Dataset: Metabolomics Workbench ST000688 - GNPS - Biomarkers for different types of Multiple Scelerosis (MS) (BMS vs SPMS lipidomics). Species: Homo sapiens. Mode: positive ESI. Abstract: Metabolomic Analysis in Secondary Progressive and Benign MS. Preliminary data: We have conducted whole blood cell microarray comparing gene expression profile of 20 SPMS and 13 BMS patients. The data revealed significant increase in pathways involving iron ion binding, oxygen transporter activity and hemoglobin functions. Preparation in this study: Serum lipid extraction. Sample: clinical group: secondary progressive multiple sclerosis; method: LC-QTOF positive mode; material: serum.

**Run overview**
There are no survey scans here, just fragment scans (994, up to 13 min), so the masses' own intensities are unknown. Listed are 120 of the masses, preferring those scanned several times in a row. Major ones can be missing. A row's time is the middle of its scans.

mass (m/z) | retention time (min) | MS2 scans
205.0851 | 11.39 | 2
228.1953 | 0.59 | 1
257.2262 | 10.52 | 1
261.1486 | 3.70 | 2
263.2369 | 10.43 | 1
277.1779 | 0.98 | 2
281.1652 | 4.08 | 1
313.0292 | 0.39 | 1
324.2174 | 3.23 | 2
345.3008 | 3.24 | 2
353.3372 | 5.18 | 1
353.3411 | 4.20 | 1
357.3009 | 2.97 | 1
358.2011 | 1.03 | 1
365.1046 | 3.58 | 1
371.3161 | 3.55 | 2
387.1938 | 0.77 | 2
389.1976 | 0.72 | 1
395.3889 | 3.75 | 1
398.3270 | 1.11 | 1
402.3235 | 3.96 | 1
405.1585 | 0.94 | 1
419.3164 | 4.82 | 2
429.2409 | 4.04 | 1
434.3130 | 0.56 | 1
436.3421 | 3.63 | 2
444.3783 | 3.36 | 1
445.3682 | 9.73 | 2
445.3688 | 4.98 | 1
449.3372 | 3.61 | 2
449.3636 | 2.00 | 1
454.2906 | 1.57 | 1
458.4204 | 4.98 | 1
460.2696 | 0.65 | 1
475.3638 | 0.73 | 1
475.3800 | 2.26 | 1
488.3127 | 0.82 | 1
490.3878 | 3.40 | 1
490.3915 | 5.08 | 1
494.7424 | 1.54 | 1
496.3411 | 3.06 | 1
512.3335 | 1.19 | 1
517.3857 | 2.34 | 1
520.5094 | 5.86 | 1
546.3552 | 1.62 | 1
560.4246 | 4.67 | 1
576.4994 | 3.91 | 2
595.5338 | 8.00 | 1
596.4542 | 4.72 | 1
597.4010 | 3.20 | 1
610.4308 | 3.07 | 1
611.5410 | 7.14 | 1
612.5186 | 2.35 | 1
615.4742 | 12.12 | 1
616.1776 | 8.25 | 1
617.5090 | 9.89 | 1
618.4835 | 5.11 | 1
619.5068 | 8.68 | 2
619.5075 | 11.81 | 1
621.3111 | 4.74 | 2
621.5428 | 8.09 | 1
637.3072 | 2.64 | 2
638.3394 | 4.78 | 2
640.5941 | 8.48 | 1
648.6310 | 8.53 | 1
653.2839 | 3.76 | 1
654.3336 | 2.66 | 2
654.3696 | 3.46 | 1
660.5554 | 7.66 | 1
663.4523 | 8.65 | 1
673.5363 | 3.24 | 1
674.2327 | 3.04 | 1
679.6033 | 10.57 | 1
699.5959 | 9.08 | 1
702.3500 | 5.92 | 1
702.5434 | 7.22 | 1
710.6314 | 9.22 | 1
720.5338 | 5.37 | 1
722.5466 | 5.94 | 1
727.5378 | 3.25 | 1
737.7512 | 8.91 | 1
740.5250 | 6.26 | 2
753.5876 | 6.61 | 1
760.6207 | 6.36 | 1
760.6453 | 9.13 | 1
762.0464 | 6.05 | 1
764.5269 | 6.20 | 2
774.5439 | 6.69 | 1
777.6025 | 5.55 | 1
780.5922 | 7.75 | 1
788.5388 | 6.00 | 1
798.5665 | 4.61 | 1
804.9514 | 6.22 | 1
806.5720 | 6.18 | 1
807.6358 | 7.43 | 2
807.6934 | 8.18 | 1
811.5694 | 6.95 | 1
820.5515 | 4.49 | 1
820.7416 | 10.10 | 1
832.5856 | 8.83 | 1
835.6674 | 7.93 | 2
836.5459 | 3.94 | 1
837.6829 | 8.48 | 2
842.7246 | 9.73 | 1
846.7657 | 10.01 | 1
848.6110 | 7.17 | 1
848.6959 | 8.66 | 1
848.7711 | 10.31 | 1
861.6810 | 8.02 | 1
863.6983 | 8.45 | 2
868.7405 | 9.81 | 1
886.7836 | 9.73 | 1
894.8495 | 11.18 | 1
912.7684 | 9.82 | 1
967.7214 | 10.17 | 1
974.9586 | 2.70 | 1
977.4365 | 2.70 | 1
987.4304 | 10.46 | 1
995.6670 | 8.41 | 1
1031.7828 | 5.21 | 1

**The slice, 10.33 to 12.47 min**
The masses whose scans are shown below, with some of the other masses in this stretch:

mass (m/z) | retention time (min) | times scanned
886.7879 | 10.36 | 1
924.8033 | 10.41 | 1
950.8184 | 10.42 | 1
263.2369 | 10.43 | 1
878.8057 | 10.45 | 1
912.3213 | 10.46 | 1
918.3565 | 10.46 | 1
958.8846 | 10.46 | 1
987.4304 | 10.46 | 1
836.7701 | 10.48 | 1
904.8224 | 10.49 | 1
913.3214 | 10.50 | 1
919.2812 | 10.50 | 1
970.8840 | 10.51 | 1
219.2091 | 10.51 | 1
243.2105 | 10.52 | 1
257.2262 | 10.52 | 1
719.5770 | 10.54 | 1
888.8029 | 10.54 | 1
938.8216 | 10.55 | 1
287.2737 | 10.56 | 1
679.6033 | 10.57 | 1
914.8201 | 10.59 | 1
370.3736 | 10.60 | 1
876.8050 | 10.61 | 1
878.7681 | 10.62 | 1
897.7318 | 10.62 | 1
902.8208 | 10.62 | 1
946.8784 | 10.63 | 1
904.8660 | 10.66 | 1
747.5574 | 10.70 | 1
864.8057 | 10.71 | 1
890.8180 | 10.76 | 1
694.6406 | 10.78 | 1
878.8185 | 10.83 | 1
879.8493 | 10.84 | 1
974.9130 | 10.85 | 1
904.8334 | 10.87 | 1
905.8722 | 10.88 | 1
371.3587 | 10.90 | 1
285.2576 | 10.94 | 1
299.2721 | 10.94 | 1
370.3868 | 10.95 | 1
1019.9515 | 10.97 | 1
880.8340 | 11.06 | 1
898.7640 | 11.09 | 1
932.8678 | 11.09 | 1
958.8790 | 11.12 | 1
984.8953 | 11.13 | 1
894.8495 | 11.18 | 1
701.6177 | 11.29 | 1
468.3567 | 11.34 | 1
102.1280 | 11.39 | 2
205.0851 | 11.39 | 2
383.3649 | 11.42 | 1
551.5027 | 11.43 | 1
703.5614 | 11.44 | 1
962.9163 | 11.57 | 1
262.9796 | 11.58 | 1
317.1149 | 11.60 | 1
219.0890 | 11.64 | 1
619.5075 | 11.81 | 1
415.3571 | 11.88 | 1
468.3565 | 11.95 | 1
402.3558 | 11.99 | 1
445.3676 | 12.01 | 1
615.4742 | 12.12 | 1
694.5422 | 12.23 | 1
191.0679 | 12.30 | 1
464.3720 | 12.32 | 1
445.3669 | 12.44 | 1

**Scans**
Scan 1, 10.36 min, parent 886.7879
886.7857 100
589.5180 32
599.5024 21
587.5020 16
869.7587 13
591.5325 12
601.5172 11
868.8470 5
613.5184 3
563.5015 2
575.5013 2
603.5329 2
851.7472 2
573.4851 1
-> [M+NH4]+ of TG 53:4, C56H100O6 (rule-based lipid annotation).
Peak assignments:
- 563.5015 C36H67O4+
- 573.4851 C37H65O4+
- 575.5013 C37H67O4+
- 587.5020 C38H67O4+
- 589.5180 C38H69O4+
- 591.5325 C38H71O4+
- 599.5024 C39H67O4+
- 601.5172 C39H69O4+
- 603.5329 C39H71O4+
- 613.5184 C40H69O4+
- 851.7472 C56H99O5+ loss of H2O + NH3
- 869.7587 C56H101O6+ loss of NH3
- 886.7857 precursor

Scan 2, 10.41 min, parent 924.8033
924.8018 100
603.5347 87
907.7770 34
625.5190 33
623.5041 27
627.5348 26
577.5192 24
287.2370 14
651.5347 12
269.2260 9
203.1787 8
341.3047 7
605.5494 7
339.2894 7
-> Level 3: TG 56:6 | C59H102O6 | [M+NH4]+.
Peak assignments:
- 203.1787 C15H23+
- 269.2260 C20H29+
- 287.2370 C20H31O+
- 339.2894 C21H39O3+
- 341.3047 C21H41O3+
- 577.5192 C37H69O4+
- 603.5347 C39H71O4+
- 605.5494 C39H73O4+
- 623.5041 C41H67O4+
- 625.5190 C41H69O4+
- 627.5348 C41H71O4+
- 651.5347 C43H71O4+
- 907.7770 C59H103O6+ loss of NH3
- 924.8018 precursor

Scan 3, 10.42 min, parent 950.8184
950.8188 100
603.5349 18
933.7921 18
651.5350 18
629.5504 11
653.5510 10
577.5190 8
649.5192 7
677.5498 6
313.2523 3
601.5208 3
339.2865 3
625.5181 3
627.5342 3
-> Level 3: TG 58:7 | C61H104O6 | [M+NH4]+. Only the total of carbons and double bonds is known.
Peak assignments:
- 313.2523 C22H33O+
- 339.2865 C21H39O3+
- 577.5190 C37H69O4+
- 603.5349 C39H71O4+
- 625.5181 C41H69O4+
- 627.5342 C41H71O4+
- 629.5504 C41H73O4+
- 649.5192 C43H69O4+
- 651.5350 C43H71O4+
- 653.5510 C43H73O4+
- 677.5498 C45H73O4+
- 933.7921 C61H105O6+ loss of NH3
- 950.8188 precursor

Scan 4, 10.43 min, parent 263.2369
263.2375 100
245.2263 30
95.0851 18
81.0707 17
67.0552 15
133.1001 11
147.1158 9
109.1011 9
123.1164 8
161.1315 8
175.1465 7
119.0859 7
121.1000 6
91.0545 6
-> The ion is C18H31O+. Confidence 1.00. Class: Fatty Acyls.
Peak assignments:
- 81.0707 C6H9+ loss of C12H22O
- 91.0545 C7H7+ loss of C11H24O
- 95.0851 C7H11+ loss of C11H20O
- 109.1011 C8H13+ loss of C10H18O
- 119.0859 C9H11+ loss of C9H20O
- 121.1000 C9H13+ loss of C9H18O
- 123.1164 C9H15+ loss of C9H16O
- 133.1001 C10H13+ loss of C8H18O
- 147.1158 C11H15+ loss of C7H16O
- 161.1315 C12H17+ loss of C6H14O
- 175.1465 C13H19+ loss of C5H12O
- 245.2263 C18H29+ loss of H2O
- 263.2375 precursor

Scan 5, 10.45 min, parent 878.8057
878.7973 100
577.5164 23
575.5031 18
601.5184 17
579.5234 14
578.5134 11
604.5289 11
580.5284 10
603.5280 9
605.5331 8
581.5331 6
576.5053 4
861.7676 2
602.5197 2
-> Ion formula probably C55H106NO6+. What was isolated is the M+2 isotope of that ion. Confidence 0.77.

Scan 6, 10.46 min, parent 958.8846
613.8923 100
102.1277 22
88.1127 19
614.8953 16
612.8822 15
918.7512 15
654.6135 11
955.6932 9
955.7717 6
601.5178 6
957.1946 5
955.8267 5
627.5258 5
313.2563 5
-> Low-mass fragments fit 102.1277 C6H16N+, 88.1127 C5H14N+. No confident formula. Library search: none.

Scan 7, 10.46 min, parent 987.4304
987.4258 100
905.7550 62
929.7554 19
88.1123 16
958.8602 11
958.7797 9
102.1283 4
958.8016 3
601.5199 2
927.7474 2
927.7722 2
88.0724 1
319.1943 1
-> Low-mass fragments fit 102.1283 C6H16N+, 88.1123 C5H14N+. No confident formula. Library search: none.

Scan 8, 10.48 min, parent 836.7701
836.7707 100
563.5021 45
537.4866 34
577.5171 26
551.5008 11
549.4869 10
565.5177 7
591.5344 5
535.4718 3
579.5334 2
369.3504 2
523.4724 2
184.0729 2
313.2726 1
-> Lipid: TG 49:1 (C52H98O6, [M+NH4]+).
Peak assignments:
- 369.3504 C27H45+
- 523.4724 C33H63O4+
- 535.4718 C34H63O4+
- 537.4866 C34H65O4+
- 549.4869 C35H65O4+
- 551.5008 C35H67O4+
- 563.5021 C36H67O4+
- 565.5177 C36H69O4+
- 577.5171 C37H69O4+
- 579.5334 C37H71O4+
- 591.5344 C38H71O4+
- 836.7707 precursor

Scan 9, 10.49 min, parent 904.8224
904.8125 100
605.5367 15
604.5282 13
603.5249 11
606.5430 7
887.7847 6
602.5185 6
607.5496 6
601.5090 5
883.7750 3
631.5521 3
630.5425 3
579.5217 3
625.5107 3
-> Ion formula probably C57H108NO6+. Confidence 0.88. Class: Glycerolipids. What was isolated is the M+2 isotope of that ion.

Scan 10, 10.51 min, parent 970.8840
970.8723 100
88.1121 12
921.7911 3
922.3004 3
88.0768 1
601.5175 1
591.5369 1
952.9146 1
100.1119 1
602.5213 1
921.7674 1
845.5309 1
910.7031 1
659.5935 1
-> Ion formula probably C62H116NO6+. A better scan would help confirm this. Confidence 0.81.
Peak assignments:
- 591.5369 C38H71O4+
- 601.5175 C39H69O4+
- 659.5935 C43H79O4+
- 970.8723 precursor

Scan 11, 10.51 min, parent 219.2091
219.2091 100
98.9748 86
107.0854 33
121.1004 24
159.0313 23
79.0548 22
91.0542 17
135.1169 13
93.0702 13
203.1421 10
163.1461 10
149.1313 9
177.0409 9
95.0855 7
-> Ion formula probably C16H27+.

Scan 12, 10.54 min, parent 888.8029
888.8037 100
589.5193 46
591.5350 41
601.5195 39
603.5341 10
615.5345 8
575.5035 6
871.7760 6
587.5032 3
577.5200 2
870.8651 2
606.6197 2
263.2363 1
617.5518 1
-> triacylglycerol; TG 53:3; C56H102O6; [M+NH4]+. Only the total of carbons and double bonds is known.
Peak assignments:
- 575.5035 C37H67O4+
- 577.5200 C37H69O4+
- 587.5032 C38H67O4+
- 589.5193 C38H69O4+
- 591.5350 C38H71O4+
- 601.5195 C39H69O4+
- 603.5341 C39H71O4+
- 615.5345 C40H71O4+
- 871.7760 C56H103O6+ loss of NH3
- 888.8037 precursor

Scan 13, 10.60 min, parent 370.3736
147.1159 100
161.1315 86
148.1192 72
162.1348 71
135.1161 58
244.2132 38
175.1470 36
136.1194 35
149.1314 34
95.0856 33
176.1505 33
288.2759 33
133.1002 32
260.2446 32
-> Low-mass fragments fit 161.1315 C12H17+, 149.1314 C11H17+, 147.1159 C11H15+, 135.1161 C10H15+, 133.1002 C10H13+, 95.0856 C7H11+. No confident formula. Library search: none.

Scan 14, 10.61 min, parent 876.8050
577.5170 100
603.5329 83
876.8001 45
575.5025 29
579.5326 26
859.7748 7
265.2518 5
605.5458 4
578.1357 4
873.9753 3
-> Lipid: TG 52:2 (C55H102O6, [M+NH4]+).
Peak assignments:
- 265.2518 C18H33O+
- 575.5025 C37H67O4+
- 577.5170 C37H69O4+
- 579.5326 C37H71O4+
- 603.5329 C39H71O4+
- 859.7748 C55H103O6+ loss of NH3
- 876.8001 precursor

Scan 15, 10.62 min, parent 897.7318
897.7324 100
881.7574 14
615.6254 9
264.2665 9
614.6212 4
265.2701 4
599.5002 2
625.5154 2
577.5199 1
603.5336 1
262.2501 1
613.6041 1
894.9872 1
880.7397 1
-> Elutes with scan 14, and the two masses fit one molecule, C55H102O6, as [M+NH4]+ there and [M+K]+ here. The ion is then C55H102KO6+.

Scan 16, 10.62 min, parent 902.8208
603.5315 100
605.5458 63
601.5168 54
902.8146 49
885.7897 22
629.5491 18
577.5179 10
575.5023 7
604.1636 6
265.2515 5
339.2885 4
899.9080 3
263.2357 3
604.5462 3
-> [M+NH4]+ of TG 54:3, C57H104O6 (rule-based lipid annotation). Sum composition; the individual chains are not resolved.
Peak assignments:
- 265.2515 C18H33O+
- 575.5023 C37H67O4+
- 577.5179 C37H69O4+
- 601.5168 C39H69O4+
- 603.5315 C39H71O4+
- 605.5458 C39H73O4+
- 629.5491 C41H73O4+
- 885.7897 C57H105O6+ loss of NH3
- 902.8146 precursor

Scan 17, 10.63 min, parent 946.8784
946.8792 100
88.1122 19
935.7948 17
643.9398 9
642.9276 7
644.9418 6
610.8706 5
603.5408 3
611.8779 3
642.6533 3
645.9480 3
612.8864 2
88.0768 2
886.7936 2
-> Ion formula probably C60H116NO6+. A better scan would help confirm this.

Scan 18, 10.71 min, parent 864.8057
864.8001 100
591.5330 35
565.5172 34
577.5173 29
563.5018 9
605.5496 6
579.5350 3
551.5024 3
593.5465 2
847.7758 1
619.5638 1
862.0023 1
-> triacylglycerol; TG 51:1; C54H102O6; [M+NH4]+.
Peak assignments:
- 551.5024 C35H67O4+
- 563.5018 C36H67O4+
- 565.5172 C36H69O4+
- 577.5173 C37H69O4+
- 579.5350 C37H71O4+
- 591.5330 C38H71O4+
- 593.5465 C38H73O4+
- 605.5496 C39H73O4+
- 864.8001 precursor

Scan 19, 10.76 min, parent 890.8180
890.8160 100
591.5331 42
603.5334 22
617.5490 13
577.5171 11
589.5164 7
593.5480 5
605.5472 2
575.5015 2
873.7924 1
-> Level 3: TG 53:2 | C56H104O6 | [M+NH4]+.
Peak assignments:
- 575.5015 C37H67O4+
- 577.5171 C37H69O4+
- 589.5164 C38H69O4+
- 591.5331 C38H71O4+
- 593.5480 C38H73O4+
- 603.5334 C39H71O4+
- 605.5472 C39H73O4+
- 617.5490 C40H73O4+
- 890.8160 precursor

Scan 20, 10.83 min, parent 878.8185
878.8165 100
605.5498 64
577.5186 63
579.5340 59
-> Lipid: TG 52:1 (C55H104O6, [M+NH4]+).
Peak assignments:
- 577.5186 C37H69O4+
- 579.5340 C37H71O4+
- 605.5498 C39H73O4+
- 878.8165 precursor

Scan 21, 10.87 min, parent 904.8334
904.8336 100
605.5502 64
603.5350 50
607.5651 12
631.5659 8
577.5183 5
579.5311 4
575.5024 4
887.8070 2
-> Level 3: TG 54:2 | C57H106O6 | [M+NH4]+. Only the total of carbons and double bonds is known.
Peak assignments:
- 575.5024 C37H67O4+
- 577.5183 C37H69O4+
- 579.5311 C37H71O4+
- 603.5350 C39H71O4+
- 605.5502 C39H73O4+
- 607.5651 C39H75O4+
- 631.5659 C41H75O4+
- 904.8336 precursor

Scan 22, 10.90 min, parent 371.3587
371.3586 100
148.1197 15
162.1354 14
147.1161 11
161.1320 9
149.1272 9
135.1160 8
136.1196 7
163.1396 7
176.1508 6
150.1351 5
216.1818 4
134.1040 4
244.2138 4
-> The ion is C27H45+. What was isolated is the M+2 isotope of that ion.

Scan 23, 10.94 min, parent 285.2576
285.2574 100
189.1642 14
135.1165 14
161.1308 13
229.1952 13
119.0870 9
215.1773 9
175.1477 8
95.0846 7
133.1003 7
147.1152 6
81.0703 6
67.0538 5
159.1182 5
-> [M+H-2H2O]+ of C21H36O2; best candidate, uncertain: pregnanediol, CC(O)C1CCC2C3CCC4CC(O)CCC4(C)C3CCC12C. Confidence 0.51.
Peak assignments:
- 67.0538 C5H7+
- 81.0703 C6H9+
- 95.0846 C7H11+ loss of C14H22
- 133.1003 C10H13+ loss of C11H20
- 135.1165 C10H15+ loss of C11H18
- 175.1477 C13H19+ loss of C8H14
- 189.1642 C14H21+ loss of C7H12
- 229.1952 C17H25+ loss of C4H8
- 285.2574 precursor
Chance of each structure for C21H36O2 [M+H-2H2O]+:
- pregnanediol, CC(O)C1CCC2C3CCC4CC(O)CCC4(C)C3CCC12C, p=0.51
- none of these, p=0.49

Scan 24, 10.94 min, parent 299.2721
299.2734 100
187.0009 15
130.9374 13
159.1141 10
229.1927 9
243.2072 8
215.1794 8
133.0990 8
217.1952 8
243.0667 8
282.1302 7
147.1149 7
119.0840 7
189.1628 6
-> Ion formula probably C22H35+. A better scan would help confirm this.

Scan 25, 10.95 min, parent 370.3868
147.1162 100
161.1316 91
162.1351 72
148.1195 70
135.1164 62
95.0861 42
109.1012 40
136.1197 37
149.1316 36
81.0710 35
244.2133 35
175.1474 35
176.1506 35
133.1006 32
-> Low-mass fragments fit 161.1316 C12H17+, 149.1316 C11H17+, 147.1162 C11H15+, 135.1164 C10H15+, 133.1006 C10H13+, 109.1012 C8H13+, 95.0861 C7H11+. No confident formula. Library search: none.

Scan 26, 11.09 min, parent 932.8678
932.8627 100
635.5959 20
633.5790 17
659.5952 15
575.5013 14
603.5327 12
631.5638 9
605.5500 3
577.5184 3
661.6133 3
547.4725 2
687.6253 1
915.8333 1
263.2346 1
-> [M+NH4]+ of TG 56:2, C59H110O6 (rule-based lipid annotation).
Peak assignments:
- 547.4725 C35H63O4+
- 575.5013 C37H67O4+
- 577.5184 C37H69O4+
- 603.5327 C39H71O4+
- 605.5500 C39H73O4+
- 631.5638 C41H75O4+
- 633.5790 C41H77O4+
- 635.5959 C41H79O4+
- 659.5952 C43H79O4+
- 661.6133 C43H81O4+
- 687.6253 C45H83O4+
- 915.8333 C59H111O6+ loss of NH3
- 932.8627 precursor

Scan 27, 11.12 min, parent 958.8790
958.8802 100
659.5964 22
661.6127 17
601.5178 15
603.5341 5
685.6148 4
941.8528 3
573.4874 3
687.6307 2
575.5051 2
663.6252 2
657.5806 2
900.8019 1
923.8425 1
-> [M+NH4]+ of TG 58:3, C61H112O6 (rule-based lipid annotation).
Peak assignments:
- 573.4874 C37H65O4+
- 575.5051 C37H67O4+
- 601.5178 C39H69O4+
- 603.5341 C39H71O4+
- 657.5806 C43H77O4+
- 659.5964 C43H79O4+
- 661.6127 C43H81O4+
- 663.6252 C43H83O4+
- 685.6148 C45H81O4+
- 687.6307 C45H83O4+
- 900.8019 C57H106NO6+ loss of C4H10
- 923.8425 C61H111O5+ loss of H2O + NH3
- 941.8528 C61H113O6+ loss of NH3
- 958.8802 precursor

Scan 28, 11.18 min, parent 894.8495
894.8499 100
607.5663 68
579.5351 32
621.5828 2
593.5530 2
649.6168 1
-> Lipid: TG 53:0 (C56H108O6, [M+NH4]+).
Peak assignments:
- 579.5351 C37H71O4+
- 607.5663 C39H75O4+
- 894.8499 precursor

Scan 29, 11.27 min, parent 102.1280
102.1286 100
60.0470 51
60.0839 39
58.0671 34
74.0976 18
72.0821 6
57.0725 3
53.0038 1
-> Ion formula probably C6H16N+. Much of the strong signal is not assigned to this ion.

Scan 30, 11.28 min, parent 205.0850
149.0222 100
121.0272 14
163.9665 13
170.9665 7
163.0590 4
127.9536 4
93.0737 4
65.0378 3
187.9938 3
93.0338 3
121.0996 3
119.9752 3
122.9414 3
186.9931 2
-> [M+H-H2O]+ of C12H14O4; probably Monobutyl phthalate, CCCCOC(=O)c1ccccc1C(=O)O or a near isomer. Confidence 0.83. Class: Benzene and substituted derivatives.
Peak assignments:
- 121.0272 C7H5O2+ loss of C5H8O
- 149.0222 C8H5O3+ loss of C4H8
Chance of each structure for C12H14O4 [M+H-H2O]+:
- Monobutyl phthalate, CCCCOC(=O)c1ccccc1C(=O)O, p=0.39
- none of these, p=0.61

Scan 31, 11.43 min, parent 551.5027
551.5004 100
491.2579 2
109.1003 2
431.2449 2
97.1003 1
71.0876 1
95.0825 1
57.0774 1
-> The ion is C35H67O4+.

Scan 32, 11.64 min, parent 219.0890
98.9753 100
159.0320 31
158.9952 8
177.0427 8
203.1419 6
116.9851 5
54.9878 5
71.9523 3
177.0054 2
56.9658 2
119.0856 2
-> Likely metal adduct ion. Confidence 0.71.

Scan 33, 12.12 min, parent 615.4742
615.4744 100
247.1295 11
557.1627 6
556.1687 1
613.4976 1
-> Ion formula probably C37H63N2O5+. Confidence 0.53.
Peak assignments:
- 247.1295 C10H19N2O5+
- 615.4744 precursor
Chance of each structure for C37H62N2O5 [M+H]+:
- CC(C)CCCC(C)C1CCC2C3CC=C4CC(OC(=O)CCC(=O)NC(CCCCN)C(=O)O)CCC4(C)C3CCC12C, p=0.33
- none of these, p=0.67

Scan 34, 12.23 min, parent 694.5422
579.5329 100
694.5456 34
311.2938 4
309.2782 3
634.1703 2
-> The ion is C37H77NO8P+.

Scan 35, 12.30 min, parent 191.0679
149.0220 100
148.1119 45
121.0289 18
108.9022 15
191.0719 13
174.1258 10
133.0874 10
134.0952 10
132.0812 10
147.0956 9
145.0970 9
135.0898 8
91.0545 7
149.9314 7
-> Low-mass fragments fit 91.0545 C7H7+. No confident formula. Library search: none.

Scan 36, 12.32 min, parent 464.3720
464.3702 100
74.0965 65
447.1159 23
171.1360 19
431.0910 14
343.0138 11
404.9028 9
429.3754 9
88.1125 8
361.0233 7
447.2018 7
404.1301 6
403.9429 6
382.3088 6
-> Ion formula probably C28H50NO4+. A better scan would help confirm this.

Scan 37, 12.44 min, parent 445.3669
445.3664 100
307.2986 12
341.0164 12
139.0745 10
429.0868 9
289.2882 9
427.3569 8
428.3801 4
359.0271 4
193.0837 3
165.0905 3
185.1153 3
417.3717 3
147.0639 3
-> Likely siloxane background ion. A better scan would help confirm this. Confidence 0.93.

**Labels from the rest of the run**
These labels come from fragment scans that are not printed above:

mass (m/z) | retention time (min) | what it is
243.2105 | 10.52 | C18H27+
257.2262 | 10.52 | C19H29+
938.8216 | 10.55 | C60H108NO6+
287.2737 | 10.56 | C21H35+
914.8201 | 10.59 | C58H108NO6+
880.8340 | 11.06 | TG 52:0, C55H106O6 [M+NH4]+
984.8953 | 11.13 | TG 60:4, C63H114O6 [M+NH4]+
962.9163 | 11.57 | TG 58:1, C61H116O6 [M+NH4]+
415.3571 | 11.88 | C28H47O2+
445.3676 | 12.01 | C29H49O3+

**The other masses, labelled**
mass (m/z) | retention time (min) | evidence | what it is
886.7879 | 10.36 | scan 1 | TG 53:4, C56H100O6 [M+NH4]+
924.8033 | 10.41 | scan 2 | TG 56:6, C59H102O6 [M+NH4]+
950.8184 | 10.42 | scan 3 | TG 58:7, C61H104O6 [M+NH4]+
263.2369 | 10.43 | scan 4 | C18H31O+
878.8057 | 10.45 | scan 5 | perhaps an isotope peak of C55H106NO6+
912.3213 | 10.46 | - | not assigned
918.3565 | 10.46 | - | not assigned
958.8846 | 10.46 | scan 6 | not assigned
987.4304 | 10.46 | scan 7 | not assigned
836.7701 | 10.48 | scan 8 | TG 49:1, C52H98O6 [M+NH4]+
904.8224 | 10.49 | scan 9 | perhaps an isotope peak of C57H108NO6+
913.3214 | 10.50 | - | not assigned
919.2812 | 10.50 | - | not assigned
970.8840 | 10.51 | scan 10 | tentatively C62H116NO6+
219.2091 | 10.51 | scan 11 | tentatively C16H27+
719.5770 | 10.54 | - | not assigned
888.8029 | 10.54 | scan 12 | TG 53:3, C56H102O6 [M+NH4]+
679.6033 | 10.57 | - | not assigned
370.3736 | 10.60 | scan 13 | not assigned
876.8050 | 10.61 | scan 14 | TG 52:2, C55H102O6 [M+NH4]+
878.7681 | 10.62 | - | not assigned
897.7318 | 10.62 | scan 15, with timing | probably [M+K]+ of the molecule that gives 876.8050 (TG 52:2)
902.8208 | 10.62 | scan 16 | TG 54:3, C57H104O6 [M+NH4]+
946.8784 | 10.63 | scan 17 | tentatively C60H116NO6+
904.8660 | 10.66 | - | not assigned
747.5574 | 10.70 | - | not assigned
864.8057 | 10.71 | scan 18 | TG 51:1, C54H102O6 [M+NH4]+
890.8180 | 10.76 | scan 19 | TG 53:2, C56H104O6 [M+NH4]+
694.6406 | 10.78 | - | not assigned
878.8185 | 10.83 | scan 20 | TG 52:1, C55H104O6 [M+NH4]+
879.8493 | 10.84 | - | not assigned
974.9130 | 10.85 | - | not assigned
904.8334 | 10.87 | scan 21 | TG 54:2, C57H106O6 [M+NH4]+
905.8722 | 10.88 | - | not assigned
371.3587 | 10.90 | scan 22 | perhaps an isotope peak of C27H45+
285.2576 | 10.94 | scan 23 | tentatively pregnanediol, C21H36O2 [M+H-2H2O]+
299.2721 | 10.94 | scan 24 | tentatively C22H35+
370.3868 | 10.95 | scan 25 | not assigned
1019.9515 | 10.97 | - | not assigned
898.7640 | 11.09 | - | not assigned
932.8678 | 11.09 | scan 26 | TG 56:2, C59H110O6 [M+NH4]+
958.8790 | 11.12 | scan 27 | TG 58:3, C61H112O6 [M+NH4]+
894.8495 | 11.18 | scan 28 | TG 53:0, C56H108O6 [M+NH4]+
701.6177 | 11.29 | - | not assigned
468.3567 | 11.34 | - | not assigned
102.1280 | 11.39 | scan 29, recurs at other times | tentatively C6H16N+ (the spectrum may be mixed) (perhaps background, or a peak's tail)
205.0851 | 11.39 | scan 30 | likely Monobutyl phthalate or an isomer, C12H14O4 [M+H-H2O]+, usually a lab contaminant
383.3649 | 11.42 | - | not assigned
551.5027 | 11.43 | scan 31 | probably C35H67O4+
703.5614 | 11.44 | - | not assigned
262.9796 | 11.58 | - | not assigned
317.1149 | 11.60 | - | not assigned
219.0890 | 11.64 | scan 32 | probably a metal adduct ion
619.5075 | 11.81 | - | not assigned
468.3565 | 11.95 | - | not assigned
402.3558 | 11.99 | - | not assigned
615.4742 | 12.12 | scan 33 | tentatively C37H63N2O5+
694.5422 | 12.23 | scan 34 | probably C37H77NO8P+
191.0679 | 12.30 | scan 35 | not assigned
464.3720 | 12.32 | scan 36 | tentatively C28H50NO4+
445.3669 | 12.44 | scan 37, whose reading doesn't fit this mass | not assigned

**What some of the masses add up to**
- At 10.61 min, 2 masses probably come from one molecule, TG 52:2 (C55H102O6): 876.8050 [M+NH4]+ and 897.7318 [M+K]+.